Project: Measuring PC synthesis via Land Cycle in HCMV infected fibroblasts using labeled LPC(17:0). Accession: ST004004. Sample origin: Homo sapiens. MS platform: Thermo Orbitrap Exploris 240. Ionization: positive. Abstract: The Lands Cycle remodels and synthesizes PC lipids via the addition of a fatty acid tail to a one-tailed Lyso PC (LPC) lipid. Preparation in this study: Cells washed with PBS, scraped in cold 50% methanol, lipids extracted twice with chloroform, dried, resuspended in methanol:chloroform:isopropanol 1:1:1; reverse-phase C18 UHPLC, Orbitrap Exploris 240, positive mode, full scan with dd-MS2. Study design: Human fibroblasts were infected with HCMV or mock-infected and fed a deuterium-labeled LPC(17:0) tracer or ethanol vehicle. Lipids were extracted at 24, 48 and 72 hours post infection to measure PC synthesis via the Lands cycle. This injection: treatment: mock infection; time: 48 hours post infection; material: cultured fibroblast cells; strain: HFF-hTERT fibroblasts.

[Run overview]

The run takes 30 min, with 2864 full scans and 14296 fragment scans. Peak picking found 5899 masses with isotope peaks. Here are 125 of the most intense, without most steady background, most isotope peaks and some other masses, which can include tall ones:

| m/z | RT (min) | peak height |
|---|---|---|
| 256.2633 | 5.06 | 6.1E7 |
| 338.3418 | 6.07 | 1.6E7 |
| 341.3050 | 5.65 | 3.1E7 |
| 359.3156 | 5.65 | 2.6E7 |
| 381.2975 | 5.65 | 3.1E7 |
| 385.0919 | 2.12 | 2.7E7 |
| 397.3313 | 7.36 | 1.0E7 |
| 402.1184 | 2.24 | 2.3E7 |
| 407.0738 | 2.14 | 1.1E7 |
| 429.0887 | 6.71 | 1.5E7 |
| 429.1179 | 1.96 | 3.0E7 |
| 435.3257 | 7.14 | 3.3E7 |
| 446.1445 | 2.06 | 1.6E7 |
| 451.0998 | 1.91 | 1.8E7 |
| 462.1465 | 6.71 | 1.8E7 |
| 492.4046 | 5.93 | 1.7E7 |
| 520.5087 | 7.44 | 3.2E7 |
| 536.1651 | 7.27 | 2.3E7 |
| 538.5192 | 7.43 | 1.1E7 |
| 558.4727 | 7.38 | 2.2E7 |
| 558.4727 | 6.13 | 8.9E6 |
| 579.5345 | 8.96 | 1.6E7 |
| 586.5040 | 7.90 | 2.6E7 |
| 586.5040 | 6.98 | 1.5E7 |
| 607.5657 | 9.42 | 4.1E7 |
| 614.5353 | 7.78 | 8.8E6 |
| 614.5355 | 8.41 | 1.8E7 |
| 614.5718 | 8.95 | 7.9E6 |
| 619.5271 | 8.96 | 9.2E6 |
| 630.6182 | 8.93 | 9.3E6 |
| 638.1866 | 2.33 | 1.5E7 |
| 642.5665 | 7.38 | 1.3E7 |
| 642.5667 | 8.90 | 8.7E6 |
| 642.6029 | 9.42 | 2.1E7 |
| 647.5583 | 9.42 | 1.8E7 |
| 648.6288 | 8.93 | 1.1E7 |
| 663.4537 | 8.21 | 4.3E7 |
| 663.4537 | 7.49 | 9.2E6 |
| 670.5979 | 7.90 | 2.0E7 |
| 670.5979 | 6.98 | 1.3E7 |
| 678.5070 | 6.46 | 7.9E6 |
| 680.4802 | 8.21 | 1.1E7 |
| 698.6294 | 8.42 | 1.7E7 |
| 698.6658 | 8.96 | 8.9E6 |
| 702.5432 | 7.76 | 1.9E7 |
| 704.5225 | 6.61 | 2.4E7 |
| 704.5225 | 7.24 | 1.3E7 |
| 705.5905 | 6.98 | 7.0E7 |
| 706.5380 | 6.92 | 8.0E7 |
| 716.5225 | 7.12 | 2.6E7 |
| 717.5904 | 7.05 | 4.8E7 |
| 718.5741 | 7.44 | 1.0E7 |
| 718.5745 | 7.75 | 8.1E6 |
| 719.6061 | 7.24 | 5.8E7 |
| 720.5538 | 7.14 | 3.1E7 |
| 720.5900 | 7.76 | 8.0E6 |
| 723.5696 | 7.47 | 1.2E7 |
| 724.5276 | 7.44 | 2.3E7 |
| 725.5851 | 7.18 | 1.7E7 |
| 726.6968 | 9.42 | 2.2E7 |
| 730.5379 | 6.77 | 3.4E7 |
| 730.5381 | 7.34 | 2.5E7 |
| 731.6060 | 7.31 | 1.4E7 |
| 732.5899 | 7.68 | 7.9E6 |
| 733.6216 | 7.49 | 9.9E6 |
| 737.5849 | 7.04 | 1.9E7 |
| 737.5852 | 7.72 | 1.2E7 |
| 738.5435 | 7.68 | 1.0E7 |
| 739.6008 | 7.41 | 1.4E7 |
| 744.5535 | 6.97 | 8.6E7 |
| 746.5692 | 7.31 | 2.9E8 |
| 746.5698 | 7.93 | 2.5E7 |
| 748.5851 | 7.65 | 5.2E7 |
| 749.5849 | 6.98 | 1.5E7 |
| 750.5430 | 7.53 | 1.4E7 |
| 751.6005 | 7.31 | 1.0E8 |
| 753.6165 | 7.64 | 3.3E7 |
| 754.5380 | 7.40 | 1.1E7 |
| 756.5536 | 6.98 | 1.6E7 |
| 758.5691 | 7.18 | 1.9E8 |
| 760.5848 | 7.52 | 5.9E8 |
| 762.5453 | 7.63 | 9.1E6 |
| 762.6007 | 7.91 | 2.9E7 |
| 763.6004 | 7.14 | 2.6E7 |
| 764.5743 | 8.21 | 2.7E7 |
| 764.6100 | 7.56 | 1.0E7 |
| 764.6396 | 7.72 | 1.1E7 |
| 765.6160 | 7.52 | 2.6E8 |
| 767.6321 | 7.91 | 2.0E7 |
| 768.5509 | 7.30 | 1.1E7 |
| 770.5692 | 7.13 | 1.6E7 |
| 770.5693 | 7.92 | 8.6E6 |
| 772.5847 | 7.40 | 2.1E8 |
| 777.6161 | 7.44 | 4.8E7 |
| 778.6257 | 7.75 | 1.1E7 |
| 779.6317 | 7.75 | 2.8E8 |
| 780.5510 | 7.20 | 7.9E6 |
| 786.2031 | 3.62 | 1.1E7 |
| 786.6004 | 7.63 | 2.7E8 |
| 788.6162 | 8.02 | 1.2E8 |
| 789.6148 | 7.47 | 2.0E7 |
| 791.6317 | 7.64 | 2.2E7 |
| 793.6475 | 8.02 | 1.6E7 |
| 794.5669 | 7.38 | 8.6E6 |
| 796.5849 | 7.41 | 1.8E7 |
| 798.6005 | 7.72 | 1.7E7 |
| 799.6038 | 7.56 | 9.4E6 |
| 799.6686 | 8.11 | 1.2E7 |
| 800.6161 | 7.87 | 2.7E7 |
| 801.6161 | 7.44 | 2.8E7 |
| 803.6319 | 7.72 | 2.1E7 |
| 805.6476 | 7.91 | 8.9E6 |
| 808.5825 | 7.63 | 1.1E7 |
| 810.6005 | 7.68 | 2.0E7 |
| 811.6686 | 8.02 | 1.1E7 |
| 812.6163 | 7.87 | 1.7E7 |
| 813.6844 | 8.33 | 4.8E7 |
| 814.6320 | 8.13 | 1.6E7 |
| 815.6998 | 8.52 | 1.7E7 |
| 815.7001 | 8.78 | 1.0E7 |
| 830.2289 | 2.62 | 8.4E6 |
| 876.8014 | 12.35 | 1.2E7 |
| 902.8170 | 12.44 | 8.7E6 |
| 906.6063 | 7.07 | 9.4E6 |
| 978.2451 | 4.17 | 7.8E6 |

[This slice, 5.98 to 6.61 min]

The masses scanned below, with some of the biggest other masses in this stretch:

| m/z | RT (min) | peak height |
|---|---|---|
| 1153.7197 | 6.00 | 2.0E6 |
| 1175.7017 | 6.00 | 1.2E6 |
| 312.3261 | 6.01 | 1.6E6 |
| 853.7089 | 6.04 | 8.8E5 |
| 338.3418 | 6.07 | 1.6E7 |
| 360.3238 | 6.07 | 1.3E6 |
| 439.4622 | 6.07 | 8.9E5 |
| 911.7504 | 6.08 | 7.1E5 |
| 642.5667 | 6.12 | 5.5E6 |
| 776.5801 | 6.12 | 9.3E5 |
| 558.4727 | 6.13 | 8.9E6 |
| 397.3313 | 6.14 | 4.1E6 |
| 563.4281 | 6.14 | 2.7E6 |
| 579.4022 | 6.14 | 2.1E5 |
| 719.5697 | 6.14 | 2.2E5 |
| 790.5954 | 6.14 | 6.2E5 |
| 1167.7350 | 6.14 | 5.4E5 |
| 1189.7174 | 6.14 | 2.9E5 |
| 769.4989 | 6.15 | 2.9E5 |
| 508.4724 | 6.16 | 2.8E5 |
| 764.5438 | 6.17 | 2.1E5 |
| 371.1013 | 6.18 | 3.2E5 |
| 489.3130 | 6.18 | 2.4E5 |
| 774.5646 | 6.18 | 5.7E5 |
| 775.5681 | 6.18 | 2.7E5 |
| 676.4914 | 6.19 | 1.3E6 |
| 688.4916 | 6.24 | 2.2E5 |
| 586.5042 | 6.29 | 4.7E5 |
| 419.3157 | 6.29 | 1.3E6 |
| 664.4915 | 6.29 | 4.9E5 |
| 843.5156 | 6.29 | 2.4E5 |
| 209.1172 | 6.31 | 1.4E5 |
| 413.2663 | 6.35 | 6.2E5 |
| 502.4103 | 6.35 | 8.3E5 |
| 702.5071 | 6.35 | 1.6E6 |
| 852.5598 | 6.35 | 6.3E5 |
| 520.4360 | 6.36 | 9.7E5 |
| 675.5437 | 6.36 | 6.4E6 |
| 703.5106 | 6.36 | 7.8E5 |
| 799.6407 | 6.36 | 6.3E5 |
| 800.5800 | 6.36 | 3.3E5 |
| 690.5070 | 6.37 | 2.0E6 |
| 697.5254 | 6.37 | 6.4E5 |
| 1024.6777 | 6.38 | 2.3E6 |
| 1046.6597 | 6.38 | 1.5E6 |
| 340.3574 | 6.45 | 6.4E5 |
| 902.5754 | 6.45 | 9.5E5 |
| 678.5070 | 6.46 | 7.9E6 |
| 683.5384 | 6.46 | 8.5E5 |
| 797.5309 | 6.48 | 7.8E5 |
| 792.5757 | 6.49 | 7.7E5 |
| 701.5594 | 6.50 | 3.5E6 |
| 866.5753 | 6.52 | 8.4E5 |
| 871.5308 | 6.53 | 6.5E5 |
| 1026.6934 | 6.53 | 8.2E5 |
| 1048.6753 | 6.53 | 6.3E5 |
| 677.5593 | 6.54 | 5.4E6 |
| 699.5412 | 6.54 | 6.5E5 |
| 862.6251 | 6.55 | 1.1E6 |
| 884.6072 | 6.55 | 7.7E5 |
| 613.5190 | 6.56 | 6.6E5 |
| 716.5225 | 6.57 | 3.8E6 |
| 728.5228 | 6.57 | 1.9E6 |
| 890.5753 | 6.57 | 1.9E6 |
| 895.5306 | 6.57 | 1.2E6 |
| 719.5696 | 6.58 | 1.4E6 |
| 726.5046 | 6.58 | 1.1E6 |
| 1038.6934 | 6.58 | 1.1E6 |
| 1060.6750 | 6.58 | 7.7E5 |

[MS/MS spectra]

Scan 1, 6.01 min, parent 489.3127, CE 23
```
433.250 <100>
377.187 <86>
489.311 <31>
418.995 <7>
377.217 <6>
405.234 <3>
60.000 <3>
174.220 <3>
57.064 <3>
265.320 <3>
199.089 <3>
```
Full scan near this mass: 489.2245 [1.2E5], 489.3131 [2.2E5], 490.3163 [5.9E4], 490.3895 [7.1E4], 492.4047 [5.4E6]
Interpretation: Likely formula C29H45O4P ([M+H]+, ion C29H46O4P+). Estimated probability 0.88.
Peaks:
  m/z 489.311 C29H46O4P+ (precursor)
  m/z 433.250 C25H38O4P+ loss of C4H8
  m/z 377.187 C21H30O4P+ loss of C8H16
Candidates for C29H45O4P [M+H]+, with the chance of each:
  bis(2,4-ditert-butylphenyl) methyl phosphate, COP(=O)(Oc1ccc(C(C)(C)C)cc1C(C)(C)C)Oc1ccc(C(C)(C)C)cc1C(C)(C)C, p=28%
  none of these, p=72%

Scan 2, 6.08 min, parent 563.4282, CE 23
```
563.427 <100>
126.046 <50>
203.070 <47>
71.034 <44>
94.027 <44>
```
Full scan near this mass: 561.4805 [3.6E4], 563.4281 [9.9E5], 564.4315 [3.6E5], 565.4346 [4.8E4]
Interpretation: Tentative composition C32H60NaO6+.
Peaks:
  m/z 563.427 C32H60NaO6+ (precursor)
  m/z 126.046 C10H6+•

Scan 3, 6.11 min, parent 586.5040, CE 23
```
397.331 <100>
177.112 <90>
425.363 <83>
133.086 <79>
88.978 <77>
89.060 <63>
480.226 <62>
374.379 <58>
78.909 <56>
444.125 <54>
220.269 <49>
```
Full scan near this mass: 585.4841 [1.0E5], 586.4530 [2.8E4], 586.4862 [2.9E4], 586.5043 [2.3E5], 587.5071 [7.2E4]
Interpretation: Likely formula C34H64O6 ([M+NH4]+, ion C34H68NO6+). Estimated probability 0.74.
Peaks:
  m/z 425.363 C26H49O4+ loss of C8H19NO2
  m/z 397.331 C24H45O4+ loss of C10H23NO2

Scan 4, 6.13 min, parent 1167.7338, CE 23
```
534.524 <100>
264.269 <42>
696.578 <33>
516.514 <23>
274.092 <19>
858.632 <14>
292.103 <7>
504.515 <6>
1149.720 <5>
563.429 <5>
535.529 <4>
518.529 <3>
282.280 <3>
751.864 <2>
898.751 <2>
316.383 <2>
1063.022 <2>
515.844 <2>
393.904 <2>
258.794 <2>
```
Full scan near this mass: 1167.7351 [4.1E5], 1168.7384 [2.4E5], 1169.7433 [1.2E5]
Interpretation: Ion formula C58H107N2O21+; adduct and structure open. Estimated probability 0.98.
Peaks:
  m/z 858.632 C47H88NO12+
  m/z 696.578 C41H78NO7+
  m/z 516.514 C35H66NO+
  m/z 504.515 C34H66NO+
  m/z 292.103 C11H18NO8+
  m/z 274.092 C11H16NO7+
  m/z 264.269 C18H34N+

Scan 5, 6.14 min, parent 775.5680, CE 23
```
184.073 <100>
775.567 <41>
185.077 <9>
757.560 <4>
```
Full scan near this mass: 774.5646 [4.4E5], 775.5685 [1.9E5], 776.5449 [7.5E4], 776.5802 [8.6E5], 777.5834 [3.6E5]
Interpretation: Tentatively the lipid PC 34:2;O (C42H80NO9P, [M+H]+). What was isolated is the M+1 isotope of that ion. Estimated probability 0.67.

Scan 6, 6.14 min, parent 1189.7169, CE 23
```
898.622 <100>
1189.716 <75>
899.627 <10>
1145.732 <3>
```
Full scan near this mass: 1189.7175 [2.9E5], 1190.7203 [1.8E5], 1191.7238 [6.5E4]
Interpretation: Likely formula C58H106N2O21 ([M+Na]+, ion C58H106N2NaO21+). Estimated probability 0.87. Class: Sphingolipids.
Candidates for C58H106N2O21 [M+Na]+, with the chance of each:
  GM3 d18:1/17:0, CCCCCCCCCCCCCC=CC(O)C(COC1OC(CO)C(OC2OC(CO)C(O)C(OC3(C(=O)O)CC(O)C(NC(C)=O)C(C(O)C(O)CO)O3)C2O)C(O)C1O)NC(=O)CCCCCCCCCCCCCCCC, p=15%
  GM3 d20:1/15:0, CCCCCCCCCCCCCCCC=CC(O)C(COC1OC(CO)C(OC2OC(CO)C(O)C(OC3(C(=O)O)CC(O)C(NC(C)=O)C(C(O)C(O)CO)O3)C2O)C(O)C1O)NC(=O)CCCCCCCCCCCCCC, p=4%
  CCCCCCCCCCCCC=CC(O)C(COC1OC(CO)C(OC2OC(CO)C(O)C(OC3(C(=O)O)CC(O)C(NC(C)=O)C(C(O)C(O)CO)O3)C2O)C(O)C1O)NC(=O)CCCCCCCCCCCCCCCCC, p=4%
  CCCCCCCCCCCCCCCCCC=CC(O)C(COC1OC(CO)C(OC2OC(CO)C(O)C(OC3(C(=O)O)CC(O)C(NC(C)=O)C(C(O)C(O)CO)O3)C2O)C(O)C1O)NC(=O)CCCCCCCCCCCC, p=4%
  CCCCCCCCCCCCCCCCC=CC(O)C(COC1OC(CO)C(OC2OC(CO)C(O)C(OC3(C(=O)O)CC(O)C(NC(C)=O)C(C(O)C(O)CO)O3)C2O)C(O)C1O)NC(=O)CCCCCCCCCCCCC, p=4%
  none of these, p=69%

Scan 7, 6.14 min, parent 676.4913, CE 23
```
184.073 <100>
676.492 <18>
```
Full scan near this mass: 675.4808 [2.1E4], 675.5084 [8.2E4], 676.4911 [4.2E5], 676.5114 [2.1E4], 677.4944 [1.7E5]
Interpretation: Likely formula C36H70NO8P ([M+H]+, ion C36H71NO8P+). This scan alone may not settle the call. Estimated probability 0.85.
Peaks:
  m/z 676.492 C36H71NO8P+ (precursor)
  m/z 184.073 C5H15NO4P+

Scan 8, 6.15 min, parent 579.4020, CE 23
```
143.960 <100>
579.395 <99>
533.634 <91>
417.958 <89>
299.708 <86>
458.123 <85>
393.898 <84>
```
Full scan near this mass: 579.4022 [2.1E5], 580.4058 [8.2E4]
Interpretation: Appears at about the same time as scan 2, and the two masses fit one molecule, C32H60O6, as [M+Na]+ there and [M+K]+ here. So this ion is probably C32H60KO6+.

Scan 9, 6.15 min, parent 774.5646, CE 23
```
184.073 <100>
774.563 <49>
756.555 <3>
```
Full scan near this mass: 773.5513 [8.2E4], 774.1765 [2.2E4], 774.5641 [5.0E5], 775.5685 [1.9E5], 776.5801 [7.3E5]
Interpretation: Likely formula C42H80NO9P ([M+H]+, ion C42H81NO9P+). Estimated probability 0.84.
Peaks:
  m/z 774.563 C42H81NO9P+ (precursor)
  m/z 184.073 C5H15NO4P+

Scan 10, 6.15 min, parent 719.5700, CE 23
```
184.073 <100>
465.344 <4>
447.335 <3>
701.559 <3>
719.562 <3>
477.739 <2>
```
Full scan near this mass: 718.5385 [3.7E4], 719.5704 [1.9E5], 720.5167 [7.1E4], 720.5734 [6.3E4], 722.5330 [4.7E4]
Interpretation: Likely formula C39H79N2O7P ([M+H]+, ion C39H80N2O7P+). Estimated probability 0.90.
Peaks:
  m/z 719.562 C39H80N2O7P+ (precursor)
  m/z 184.073 C5H15NO4P+

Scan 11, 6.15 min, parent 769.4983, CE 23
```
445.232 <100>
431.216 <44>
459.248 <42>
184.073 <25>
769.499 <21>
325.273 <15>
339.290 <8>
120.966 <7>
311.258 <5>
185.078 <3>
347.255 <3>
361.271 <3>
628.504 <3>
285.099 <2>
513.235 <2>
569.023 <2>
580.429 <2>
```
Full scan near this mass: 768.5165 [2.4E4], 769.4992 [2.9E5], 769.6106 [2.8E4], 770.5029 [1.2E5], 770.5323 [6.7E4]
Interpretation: Tentative composition C40H75NaO10P+. Estimated probability 0.61.
Peaks:
  m/z 769.499 C40H75NaO10P+ (precursor)
  m/z 459.248 C21H41NaO7P+
  m/z 445.232 C20H39NaO7P+
  m/z 431.216 C19H37NaO7P+
  m/z 339.290 C21H39O3+
  m/z 325.273 C20H37O3+
  m/z 311.258 C19H35O3+

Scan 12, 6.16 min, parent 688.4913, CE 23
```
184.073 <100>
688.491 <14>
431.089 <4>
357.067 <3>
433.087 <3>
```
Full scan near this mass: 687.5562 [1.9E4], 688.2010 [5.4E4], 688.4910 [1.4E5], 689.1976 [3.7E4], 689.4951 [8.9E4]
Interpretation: Ion formula C37H71NO8P+; adduct and structure open. Estimated probability 0.98. Class: Glycerophospholipids.
Peaks:
  m/z 688.491 C37H71NO8P+ (precursor)
  m/z 184.073 C5H15NO4P+

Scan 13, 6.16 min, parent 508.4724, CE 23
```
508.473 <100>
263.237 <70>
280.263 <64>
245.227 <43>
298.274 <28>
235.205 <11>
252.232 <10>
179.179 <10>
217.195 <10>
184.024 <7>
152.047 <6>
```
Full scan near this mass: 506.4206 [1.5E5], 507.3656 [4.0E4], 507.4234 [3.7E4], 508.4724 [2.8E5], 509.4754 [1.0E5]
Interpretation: Tentative composition C32H62NO3+. Estimated probability 0.69.
Peaks:
  m/z 508.473 C32H62NO3+ (precursor)
  m/z 298.274 C18H36NO2+
  m/z 280.263 C18H34NO+
  m/z 263.237 C18H31O+
  m/z 252.232 C16H30NO+
  m/z 245.227 C18H29+
  m/z 235.205 C16H27O+
  m/z 217.195 C16H25+
  m/z 179.179 C13H23+

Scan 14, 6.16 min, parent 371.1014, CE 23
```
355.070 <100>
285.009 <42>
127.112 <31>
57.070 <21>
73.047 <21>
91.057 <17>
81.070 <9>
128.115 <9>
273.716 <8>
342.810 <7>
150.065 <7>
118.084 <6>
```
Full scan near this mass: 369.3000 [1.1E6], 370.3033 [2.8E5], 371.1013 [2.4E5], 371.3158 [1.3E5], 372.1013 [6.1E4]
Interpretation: Likely siloxane background ion. This scan alone may not settle the call. Estimated probability 0.93.

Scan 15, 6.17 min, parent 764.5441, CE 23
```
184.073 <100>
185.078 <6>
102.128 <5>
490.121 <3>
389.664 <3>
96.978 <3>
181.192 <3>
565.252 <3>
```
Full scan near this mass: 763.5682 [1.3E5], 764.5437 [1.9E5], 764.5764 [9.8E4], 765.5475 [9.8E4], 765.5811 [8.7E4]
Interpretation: Probably PS 34:0, C40H78NO10P, as [M+H]+. Estimated probability 0.84.
Peaks:
  m/z 184.073 C5H15NO4P+
  m/z 102.128 C6H16N+

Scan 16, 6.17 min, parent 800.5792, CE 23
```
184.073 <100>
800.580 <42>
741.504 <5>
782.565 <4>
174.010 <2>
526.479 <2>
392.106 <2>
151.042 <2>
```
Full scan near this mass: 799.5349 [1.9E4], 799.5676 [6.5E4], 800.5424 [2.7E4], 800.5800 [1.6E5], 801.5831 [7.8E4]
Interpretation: Probably PC 36:3;O, C44H82NO9P, as [M+H]+. Estimated probability 0.72.
Peaks:
  m/z 800.580 C44H83NO9P+ (precursor)
  m/z 184.073 C5H15NO4P+

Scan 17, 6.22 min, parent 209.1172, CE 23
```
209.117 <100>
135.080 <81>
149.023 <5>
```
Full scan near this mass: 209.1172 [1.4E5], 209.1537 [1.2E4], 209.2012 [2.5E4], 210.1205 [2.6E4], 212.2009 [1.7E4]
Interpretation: Ion formula C12H17O3+; adduct and structure open. Estimated probability 0.97.
Peaks:
  m/z 209.117 C12H17O3+ (precursor)
  m/z 135.080 C9H11O+ loss of C3H6O2

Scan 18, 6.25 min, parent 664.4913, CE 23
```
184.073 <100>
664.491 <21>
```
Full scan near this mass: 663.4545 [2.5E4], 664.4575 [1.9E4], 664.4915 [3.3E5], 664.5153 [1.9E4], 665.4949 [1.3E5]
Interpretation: Likely formula C35H70NO8P ([M+H]+, ion C35H71NO8P+). Estimated probability 0.98. Class: Glycerophospholipids.
Peaks:
  m/z 664.491 C35H71NO8P+ (precursor)
  m/z 184.073 C5H15NO4P+

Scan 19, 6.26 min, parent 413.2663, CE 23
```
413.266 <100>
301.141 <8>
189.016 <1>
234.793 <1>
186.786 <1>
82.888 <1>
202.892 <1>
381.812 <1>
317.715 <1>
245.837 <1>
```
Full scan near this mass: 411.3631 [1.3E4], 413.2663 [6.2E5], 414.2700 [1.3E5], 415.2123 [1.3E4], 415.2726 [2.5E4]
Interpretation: Ion formula C19H42O7P+; adduct and structure open. Possibly formed in the source. Estimated probability 0.95.
Peaks:
  m/z 413.266 C19H42O7P+ (precursor)
  m/z 301.141 C11H26O7P+ loss of C8H16
  m/z 189.016 C3H10O7P+

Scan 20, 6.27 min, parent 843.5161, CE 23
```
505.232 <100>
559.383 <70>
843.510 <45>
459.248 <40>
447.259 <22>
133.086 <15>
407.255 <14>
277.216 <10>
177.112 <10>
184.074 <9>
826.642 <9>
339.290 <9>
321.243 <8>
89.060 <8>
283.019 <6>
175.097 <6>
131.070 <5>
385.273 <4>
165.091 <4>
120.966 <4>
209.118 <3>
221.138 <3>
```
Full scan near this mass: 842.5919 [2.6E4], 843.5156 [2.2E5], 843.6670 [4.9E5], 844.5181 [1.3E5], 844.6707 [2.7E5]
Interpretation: Tentative composition C46H77NaO10P+. Another ion of the same compound would help confirm this. Estimated probability 0.84. The spectrum may be mixed.
Peaks:
  m/z 843.510 C46H77NaO10P+ (precursor)
  m/z 505.232 C25H39NaO7P+
  m/z 459.248 C21H41NaO7P+
  m/z 283.019 C6H13NaO9P+
  m/z 277.216 C18H29O2+
  m/z 175.097 C8H15O4+
  m/z 131.070 C6H11O3+

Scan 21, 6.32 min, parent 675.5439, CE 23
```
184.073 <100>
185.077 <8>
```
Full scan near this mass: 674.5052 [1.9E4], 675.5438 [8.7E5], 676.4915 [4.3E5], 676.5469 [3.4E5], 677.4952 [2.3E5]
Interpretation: Likely formula C37H75N2O6P ([M+H]+, ion C37H76N2O6P+). Estimated probability 0.98. Class: Sphingolipids.
Peaks:
  m/z 184.073 C5H15NO4P+

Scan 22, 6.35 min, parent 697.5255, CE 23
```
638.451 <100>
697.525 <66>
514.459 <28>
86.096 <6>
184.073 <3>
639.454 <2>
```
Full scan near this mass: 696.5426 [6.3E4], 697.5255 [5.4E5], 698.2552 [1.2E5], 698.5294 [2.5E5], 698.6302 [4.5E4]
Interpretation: Elutes with scan 21, and together they fit one molecule, C37H75N2O6P, as [M+H]+ there and [M+Na]+ here. Lipid SM 32:1;O2 (C37H75N2O6P, [M+Na]+); chains and positions are not fixed. Estimated probability 0.93.
Peaks:
  m/z 697.525 C37H75N2NaO6P+ (precursor)
  m/z 638.451 C34H66NNaO6P+ loss of C3H9N
  m/z 514.459 C32H61NNaO2+ loss of C5H14NO4P
  m/z 86.096 C5H12N+

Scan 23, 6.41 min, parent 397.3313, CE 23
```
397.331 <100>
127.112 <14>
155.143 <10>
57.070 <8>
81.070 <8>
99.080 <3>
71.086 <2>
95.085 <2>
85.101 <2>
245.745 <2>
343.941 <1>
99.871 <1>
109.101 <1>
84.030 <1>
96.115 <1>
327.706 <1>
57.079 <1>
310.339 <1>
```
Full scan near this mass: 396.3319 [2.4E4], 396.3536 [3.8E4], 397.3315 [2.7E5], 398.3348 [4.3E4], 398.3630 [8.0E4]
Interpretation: Ion formula C24H45O4+; adduct and structure open. Possibly formed in the source. Estimated probability 0.99.
Peaks:
  m/z 397.331 C24H45O4+ (precursor)
  m/z 155.143 C10H19O+
  m/z 127.112 C8H15O+
  m/z 109.101 C8H13+
  m/z 99.080 C6H11O+
  m/z 95.085 C7H11+
  m/z 85.101 C6H13+
  m/z 81.070 C6H9+
  m/z 71.086 C5H11+
  m/z 57.070 C4H9+

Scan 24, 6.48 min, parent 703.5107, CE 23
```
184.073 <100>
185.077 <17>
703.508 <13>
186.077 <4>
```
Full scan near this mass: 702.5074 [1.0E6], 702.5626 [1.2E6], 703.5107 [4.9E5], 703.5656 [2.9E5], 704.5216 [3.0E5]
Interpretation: Lipid PC 30:2 (C38H72NO8P, [M+H]+); chains and positions are not fixed. What was isolated is the M+1 isotope of that ion. Estimated probability 0.93.

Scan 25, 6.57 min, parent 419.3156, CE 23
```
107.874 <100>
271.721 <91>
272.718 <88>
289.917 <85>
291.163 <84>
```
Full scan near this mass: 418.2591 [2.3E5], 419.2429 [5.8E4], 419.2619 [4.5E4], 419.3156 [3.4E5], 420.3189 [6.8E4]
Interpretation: Tentative composition C26H43O4+. This scan alone may not settle the call. Much of the strong signal is not assigned to this ion.

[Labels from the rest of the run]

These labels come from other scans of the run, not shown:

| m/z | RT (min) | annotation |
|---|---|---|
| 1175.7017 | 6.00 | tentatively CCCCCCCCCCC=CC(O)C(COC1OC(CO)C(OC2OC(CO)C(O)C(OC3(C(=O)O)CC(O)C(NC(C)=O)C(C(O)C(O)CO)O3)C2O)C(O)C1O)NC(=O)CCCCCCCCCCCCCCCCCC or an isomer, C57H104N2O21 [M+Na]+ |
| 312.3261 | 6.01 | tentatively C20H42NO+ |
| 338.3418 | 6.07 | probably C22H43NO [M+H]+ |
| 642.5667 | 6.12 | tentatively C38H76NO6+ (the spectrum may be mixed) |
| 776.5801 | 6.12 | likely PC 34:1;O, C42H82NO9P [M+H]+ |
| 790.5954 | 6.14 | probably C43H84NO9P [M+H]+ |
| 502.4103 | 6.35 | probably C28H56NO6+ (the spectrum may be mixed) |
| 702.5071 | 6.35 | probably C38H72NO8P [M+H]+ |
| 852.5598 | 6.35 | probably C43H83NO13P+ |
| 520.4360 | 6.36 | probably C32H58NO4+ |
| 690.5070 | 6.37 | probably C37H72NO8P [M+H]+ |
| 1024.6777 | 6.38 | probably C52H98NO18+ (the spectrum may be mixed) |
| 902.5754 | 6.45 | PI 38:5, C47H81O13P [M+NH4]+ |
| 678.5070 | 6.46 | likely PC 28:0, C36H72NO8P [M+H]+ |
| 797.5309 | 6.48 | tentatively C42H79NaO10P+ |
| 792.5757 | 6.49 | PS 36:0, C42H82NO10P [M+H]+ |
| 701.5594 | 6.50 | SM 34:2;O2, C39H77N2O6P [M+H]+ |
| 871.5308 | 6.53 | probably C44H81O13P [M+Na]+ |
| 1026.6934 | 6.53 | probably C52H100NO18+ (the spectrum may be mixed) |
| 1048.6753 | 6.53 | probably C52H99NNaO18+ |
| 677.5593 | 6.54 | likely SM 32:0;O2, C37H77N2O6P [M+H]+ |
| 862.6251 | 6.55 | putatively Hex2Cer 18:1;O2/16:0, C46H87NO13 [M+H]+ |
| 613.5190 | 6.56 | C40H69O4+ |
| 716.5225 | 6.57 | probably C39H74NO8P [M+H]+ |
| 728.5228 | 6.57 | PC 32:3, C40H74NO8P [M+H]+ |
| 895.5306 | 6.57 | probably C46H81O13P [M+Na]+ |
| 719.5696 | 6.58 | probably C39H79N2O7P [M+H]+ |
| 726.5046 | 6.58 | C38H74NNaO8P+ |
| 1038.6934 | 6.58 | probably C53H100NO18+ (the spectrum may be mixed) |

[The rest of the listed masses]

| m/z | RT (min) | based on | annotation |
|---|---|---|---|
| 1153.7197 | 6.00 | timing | probably [M+H]+ of the molecule that gives 1175.7017 (C57H104N2O21) |
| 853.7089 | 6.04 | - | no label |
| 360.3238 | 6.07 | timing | probably [M+Na]+ of the molecule that gives 338.3418 (C22H43NO) |
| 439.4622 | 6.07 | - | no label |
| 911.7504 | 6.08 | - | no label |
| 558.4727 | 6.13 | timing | probably [M+NH4]+ of the molecule that gives 563.4281 (tentatively C32H60O6) |
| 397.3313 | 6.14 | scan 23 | C24H45O4+ |
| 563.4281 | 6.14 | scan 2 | tentatively C32H60NaO6+, which with 558.4727 and 579.4022 fits [M+Na]+ of C32H60O6 |
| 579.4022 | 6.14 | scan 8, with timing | probably [M+K]+ of the molecule that gives 563.4281 (tentatively C32H60O6) |
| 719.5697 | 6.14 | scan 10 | probably C39H79N2O7P [M+H]+ |
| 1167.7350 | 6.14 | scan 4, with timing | probably [M+H]+ of the molecule that gives 1189.7174 (C58H106N2O21) |
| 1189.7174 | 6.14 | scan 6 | probably C58H106N2O21 [M+Na]+ |
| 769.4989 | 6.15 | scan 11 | tentatively C40H75NaO10P+ |
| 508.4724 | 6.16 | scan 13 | tentatively C32H62NO3+ |
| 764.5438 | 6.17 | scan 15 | likely PS 34:0, C40H78NO10P [M+H]+ |
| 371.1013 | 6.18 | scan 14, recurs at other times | probably a siloxane background ion (perhaps background, or a peak's tail) |
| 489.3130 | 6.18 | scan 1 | probably C29H45O4P [M+H]+ |
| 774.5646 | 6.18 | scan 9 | probably C42H80NO9P [M+H]+ |
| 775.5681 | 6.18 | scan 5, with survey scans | probably an isotope peak of 774.5646 |
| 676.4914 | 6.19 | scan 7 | probably C36H70NO8P [M+H]+ |
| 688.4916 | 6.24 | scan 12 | C37H71NO8P+ |
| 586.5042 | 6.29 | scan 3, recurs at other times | probably C34H64O6 [M+NH4]+ (perhaps background, or a peak's tail) |
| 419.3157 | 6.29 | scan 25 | tentatively C26H43O4+ (the spectrum may be mixed) |
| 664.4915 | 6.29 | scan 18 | probably C35H70NO8P [M+H]+ |
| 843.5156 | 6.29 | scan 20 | tentatively C46H77NaO10P+ (the spectrum may be mixed) |
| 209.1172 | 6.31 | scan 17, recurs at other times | C12H17O3+ (perhaps background, or a peak's tail) |
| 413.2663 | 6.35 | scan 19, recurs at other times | probably C19H42O7P+ (perhaps background, or a peak's tail) |
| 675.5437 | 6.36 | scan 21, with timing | probably [M+H]+ of the molecule that gives 697.5254 (SM 32:1;O2) |
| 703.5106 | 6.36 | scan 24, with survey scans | probably an isotope peak of 702.5071 |
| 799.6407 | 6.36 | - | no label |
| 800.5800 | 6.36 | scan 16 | likely PC 36:3;O, C44H82NO9P [M+H]+ |
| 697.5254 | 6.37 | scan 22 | SM 32:1;O2, C37H75N2O6P [M+Na]+ |
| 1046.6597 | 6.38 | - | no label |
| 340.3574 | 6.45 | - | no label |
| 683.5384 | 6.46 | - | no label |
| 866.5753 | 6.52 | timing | probably [M+NH4]+ of the molecule that gives 871.5308 (C44H81O13P) |
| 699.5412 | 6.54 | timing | probably [M+Na]+ of the molecule that gives 677.5593 (likely SM 32:0;O2) |
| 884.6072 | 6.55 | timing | probably [M+Na]+ of the molecule that gives 862.6251 (putatively Hex2Cer 18:1;O2/16:0) |
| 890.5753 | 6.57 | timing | probably [M+NH4]+ of the molecule that gives 895.5306 (C46H81O13P) |
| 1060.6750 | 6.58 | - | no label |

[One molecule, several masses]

- At 6.00 min, 2 masses probably come from one molecule, tentatively CCCCCCCCCCC=CC(O)C(COC1OC(CO)C(OC2OC(CO)C(O)C(OC3(C(=O)O)CC(O)C(NC(C)=O)C(C(O)C(O)CO)O3)C2O)C(O)C1O)NC(=O)CCCCCCCCCCCCCCCCCC or an isomer (C57H104N2O21): 1175.7017 [M+Na]+ and 1153.7197 [M+H]+.
- At 6.07 min, 2 masses probably come from one molecule, C22H43NO: 338.3418 [M+H]+ and 360.3238 [M+Na]+.
- At 6.14 min, 2 masses probably come from one molecule, C58H106N2O21: 1189.7174 [M+Na]+ and 1167.7350 [M+H]+.
- At 6.14 min, 3 masses probably come from one molecule, C32H60O6: 563.4281 [M+Na]+, 558.4727 [M+NH4]+ and 579.4022 [M+K]+.
- At 6.37 min, 2 masses probably come from one molecule, SM 32:1;O2 (C37H75N2O6P): 697.5254 [M+Na]+ and 675.5437 [M+H]+.
- At 6.53 min, 2 masses probably come from one molecule, C44H81O13P: 871.5308 [M+Na]+ and 866.5753 [M+NH4]+.
- At 6.54 min, 2 masses probably come from one molecule, likely SM 32:0;O2 (C37H77N2O6P): 677.5593 [M+H]+ and 699.5412 [M+Na]+.
- At 6.55 min, 2 masses probably come from one molecule, putatively Hex2Cer 18:1;O2/16:0 (C46H87NO13): 862.6251 [M+H]+ and 884.6072 [M+Na]+.
- At 6.57 min, 2 masses probably come from one molecule, C46H81O13P: 895.5306 [M+Na]+ and 890.5753 [M+NH4]+.